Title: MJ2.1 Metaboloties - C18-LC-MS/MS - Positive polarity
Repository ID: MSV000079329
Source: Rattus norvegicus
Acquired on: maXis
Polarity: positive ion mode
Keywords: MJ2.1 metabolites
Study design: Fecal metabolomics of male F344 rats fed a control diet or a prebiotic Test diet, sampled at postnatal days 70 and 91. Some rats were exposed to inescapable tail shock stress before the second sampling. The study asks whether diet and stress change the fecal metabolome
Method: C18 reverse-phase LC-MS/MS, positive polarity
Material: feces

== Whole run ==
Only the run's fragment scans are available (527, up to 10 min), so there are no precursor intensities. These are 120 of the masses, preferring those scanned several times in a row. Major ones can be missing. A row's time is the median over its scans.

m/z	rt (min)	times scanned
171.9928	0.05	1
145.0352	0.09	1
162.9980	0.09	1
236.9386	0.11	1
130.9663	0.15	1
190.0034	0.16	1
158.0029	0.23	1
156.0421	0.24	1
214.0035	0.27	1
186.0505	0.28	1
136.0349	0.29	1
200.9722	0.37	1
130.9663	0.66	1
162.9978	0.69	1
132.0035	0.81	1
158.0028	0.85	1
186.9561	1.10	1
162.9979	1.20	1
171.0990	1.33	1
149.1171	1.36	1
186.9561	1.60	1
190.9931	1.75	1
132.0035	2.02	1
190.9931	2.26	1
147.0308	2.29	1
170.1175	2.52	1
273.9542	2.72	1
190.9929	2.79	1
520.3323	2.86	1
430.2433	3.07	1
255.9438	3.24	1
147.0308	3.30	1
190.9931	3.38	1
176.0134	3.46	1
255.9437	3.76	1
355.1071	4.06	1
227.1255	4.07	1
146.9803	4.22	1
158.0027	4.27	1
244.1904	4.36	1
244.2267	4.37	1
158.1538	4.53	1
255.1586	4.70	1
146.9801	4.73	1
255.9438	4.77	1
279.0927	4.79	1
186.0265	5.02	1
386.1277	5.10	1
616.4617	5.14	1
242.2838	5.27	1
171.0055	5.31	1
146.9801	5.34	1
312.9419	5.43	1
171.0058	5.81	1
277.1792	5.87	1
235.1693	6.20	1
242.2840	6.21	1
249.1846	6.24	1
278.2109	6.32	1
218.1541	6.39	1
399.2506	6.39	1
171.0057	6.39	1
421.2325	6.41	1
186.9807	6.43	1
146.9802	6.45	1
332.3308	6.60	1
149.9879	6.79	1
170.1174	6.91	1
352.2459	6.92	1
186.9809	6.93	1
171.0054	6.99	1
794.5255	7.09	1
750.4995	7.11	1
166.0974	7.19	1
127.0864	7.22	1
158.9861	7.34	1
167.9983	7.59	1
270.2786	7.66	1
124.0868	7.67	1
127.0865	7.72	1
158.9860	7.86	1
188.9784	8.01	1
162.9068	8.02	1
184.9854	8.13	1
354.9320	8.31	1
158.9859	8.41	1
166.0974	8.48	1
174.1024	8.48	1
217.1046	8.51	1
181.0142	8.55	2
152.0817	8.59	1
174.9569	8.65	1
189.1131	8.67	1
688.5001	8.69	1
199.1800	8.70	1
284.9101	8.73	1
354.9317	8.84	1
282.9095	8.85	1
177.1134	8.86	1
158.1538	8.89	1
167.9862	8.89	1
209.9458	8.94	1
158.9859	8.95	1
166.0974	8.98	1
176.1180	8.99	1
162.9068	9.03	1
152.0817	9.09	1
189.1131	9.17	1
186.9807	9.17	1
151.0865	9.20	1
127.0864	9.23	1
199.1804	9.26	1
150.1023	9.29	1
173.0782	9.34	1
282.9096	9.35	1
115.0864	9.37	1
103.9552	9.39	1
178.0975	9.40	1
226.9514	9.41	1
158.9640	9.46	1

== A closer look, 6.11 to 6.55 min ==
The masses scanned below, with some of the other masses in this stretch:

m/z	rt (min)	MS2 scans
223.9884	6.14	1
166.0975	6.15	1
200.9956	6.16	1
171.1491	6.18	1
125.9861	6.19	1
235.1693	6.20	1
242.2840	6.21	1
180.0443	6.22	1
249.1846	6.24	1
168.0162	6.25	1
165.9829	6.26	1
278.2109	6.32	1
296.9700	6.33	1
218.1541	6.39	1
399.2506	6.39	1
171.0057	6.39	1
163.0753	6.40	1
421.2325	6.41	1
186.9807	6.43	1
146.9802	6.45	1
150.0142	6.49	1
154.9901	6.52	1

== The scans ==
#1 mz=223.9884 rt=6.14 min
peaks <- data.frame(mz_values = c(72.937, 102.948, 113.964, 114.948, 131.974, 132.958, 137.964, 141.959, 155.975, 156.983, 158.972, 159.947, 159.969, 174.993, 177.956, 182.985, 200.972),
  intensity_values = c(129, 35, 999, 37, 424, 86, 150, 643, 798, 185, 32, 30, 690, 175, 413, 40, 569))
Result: Reads as inorganic or metal-containing ion. Confidence 0.80.

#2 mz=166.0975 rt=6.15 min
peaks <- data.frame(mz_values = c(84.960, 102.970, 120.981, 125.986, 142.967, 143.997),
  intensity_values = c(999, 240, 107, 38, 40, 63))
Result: Ion formula probably C8H12N3O+. This spectrum alone may not be enough to confirm it. Much of the strong signal is not assigned to this ion.

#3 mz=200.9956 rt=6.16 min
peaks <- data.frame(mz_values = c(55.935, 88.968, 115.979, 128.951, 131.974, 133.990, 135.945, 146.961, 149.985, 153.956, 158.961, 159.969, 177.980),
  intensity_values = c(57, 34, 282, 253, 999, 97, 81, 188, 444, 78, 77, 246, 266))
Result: Reads as inorganic or metal-containing ion. Confidence 0.80.

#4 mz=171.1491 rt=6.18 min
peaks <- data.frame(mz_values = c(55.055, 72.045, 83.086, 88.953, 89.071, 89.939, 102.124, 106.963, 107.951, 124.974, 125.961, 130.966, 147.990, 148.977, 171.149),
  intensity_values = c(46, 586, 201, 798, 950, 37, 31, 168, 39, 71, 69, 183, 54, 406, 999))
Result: C9H19N2O+; most likely C9H18N2O as [M+H]+. No structure assigned. Confidence 0.87.
Possible structures for C9H18N2O [M+H]+ (probability):
- 3-Cyclohexyl-1,1-dimethylurea, CN(C)C(=O)NC1CCCCC1, p=31%
- 1-Cyclohexyl-3-ethylurea, CCNC(=O)NC1CCCCC1, p=4%
- none of these, p=65%
Peak formulas, by exact mass:
- 171.149 C9H19N2O+ precursor
- 89.071 C3H9N2O+ (loss of C6H10)
- 83.086 C6H11+ (loss of C3H8N2O)
- 72.045 C3H6NO+ (loss of C6H13N)
- 55.055 C4H7+

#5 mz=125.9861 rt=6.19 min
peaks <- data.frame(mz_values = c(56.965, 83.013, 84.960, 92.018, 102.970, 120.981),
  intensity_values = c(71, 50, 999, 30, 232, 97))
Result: Probably not a sample metabolite as such: calcium adduct ion, CaC3H4NO2+. Confidence 0.65.

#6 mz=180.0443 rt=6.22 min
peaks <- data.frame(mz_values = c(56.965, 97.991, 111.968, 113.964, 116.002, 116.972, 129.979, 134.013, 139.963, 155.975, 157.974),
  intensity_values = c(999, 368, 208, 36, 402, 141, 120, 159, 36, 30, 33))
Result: Probably not a sample metabolite as such: calcium adduct ion, CaC6H10N3O+. Confidence 0.52.

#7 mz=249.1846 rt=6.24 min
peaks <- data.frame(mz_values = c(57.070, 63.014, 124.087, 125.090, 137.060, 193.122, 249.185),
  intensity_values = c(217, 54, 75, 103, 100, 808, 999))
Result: [M+H]+ of C16H24O2, probably 3',5'-Bis(tert-butyl)-4'-hydroxyacetophenone, CC(=O)c1cc(C(C)(C)C)c(O)c(C(C)(C)C)c1. Confidence 0.71.
Possible structures for C16H24O2 [M+H]+ (probability):
- 3',5'-Bis(tert-butyl)-4'-hydroxyacetophenone, CC(=O)c1cc(C(C)(C)C)c(O)c(C(C)(C)C)c1, p=71%
- methyl 3,5-ditert-butylbenzoate, COC(=O)c1cc(C(C)(C)C)cc(C(C)(C)C)c1, p=6%
- 3,5-ditert-butyl-2-methoxybenzaldehyde, COc1c(C=O)cc(C(C)(C)C)cc1C(C)(C)C, p=4%
- none of these, p=19%
Peak formulas, by exact mass:
- 249.185 C16H25O2+ precursor
- 193.122 C12H17O2+ from *c1cc(C(C)=O)cc(C(C)(C)C)c1O
- 137.060 C8H9O2+
- 57.070 C4H9+ from *C(C)(C)C

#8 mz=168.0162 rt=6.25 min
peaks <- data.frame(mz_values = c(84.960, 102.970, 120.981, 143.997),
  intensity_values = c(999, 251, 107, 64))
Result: Reads as inorganic or metal-containing ion. Confidence 0.80.

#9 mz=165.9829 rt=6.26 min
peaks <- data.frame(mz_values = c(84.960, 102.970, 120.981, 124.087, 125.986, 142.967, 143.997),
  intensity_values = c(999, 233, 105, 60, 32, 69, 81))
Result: Reads as inorganic or metal-containing ion. Confidence 0.80.

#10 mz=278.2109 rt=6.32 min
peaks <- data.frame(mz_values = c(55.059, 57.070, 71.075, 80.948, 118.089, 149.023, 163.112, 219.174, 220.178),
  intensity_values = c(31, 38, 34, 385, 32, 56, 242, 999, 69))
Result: Ion formula probably C17H28NO2+. Confidence 0.52.
Peak formulas, by exact mass:
- 219.174 C15H23O+ (loss of C2H5NO)
- 163.112 C11H15O+

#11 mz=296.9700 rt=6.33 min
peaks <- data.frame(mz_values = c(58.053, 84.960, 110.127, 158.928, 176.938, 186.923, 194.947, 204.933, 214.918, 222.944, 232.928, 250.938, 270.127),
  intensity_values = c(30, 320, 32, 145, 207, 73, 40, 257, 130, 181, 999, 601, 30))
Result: Reads as inorganic or metal-containing ion. Confidence 0.80.

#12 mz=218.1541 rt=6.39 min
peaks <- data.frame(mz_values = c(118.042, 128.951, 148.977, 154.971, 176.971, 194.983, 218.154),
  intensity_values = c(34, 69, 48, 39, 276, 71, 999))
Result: Reads as inorganic or metal-containing ion. This scan alone may not settle the call. Confidence 0.78.

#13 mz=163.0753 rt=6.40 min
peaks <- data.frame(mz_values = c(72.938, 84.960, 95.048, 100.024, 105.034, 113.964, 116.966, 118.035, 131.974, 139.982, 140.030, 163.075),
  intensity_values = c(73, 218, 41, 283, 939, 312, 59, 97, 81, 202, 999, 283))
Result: Ion formula C10H11O2+; adduct and structure open.

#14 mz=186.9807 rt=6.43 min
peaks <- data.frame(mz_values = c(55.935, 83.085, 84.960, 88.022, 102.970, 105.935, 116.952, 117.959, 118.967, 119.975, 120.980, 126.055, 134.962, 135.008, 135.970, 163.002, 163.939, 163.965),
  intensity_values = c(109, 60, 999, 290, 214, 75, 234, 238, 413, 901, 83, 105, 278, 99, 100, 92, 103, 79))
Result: Reads as inorganic or metal-containing ion. Confidence 0.80.

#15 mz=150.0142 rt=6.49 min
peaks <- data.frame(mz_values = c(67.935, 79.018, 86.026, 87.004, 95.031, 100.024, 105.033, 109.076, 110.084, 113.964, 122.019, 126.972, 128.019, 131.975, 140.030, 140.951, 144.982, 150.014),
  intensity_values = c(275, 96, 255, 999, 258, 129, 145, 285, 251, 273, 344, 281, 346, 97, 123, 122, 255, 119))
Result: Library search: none. Formula: undetermined. Neutral losses: CO to 122.019.

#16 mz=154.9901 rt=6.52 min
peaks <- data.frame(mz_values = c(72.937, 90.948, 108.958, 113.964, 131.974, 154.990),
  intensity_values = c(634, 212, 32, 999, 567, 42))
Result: Reads as inorganic or metal-containing ion. Confidence 0.80.

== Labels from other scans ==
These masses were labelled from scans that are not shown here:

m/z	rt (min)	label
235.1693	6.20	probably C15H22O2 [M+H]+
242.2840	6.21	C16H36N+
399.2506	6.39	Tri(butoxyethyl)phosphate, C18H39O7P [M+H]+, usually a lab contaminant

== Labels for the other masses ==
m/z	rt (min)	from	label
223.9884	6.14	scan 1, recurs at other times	probably an inorganic or metal-containing ion (perhaps background, or a peak's tail)
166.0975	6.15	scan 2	tentatively C8H12N3O+ (the spectrum may be mixed)
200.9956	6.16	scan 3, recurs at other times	probably an inorganic or metal-containing ion (perhaps background, or a peak's tail)
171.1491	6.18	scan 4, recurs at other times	probably C9H18N2O [M+H]+ (perhaps background, or a peak's tail)
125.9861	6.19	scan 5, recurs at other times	probably a calcium adduct ion (perhaps background, or a peak's tail)
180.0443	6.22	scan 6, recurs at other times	probably a calcium adduct ion (perhaps background, or a peak's tail)
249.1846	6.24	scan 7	likely 3',5'-Bis(tert-butyl)-4'-hydroxyacetophenone, C16H24O2 [M+H]+, usually a lab contaminant
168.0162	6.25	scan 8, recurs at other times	probably an inorganic or metal-containing ion (perhaps background, or a peak's tail)
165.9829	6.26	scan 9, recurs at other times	probably an inorganic or metal-containing ion (perhaps background, or a peak's tail)
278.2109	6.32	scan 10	tentatively C17H28NO2+
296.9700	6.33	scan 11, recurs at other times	probably an inorganic or metal-containing ion (perhaps background, or a peak's tail)
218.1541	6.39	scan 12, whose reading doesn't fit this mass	not assigned
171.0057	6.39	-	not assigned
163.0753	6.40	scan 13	probably C10H11O2+
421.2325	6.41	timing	probably [M+Na]+ of the molecule that gives 399.2506 (Tri(butoxyethyl)phosphate), usually a lab contaminant
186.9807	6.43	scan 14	probably an inorganic or metal-containing ion
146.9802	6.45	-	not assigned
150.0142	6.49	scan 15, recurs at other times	not assigned (perhaps background, or a peak's tail)
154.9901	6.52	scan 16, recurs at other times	probably an inorganic or metal-containing ion (perhaps background, or a peak's tail)

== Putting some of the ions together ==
- At 6.39 min, 2 masses probably come from one molecule, Tri(butoxyethyl)phosphate (C18H39O7P), usually a lab contaminant: 399.2506 [M+H]+ and 421.2325 [M+Na]+.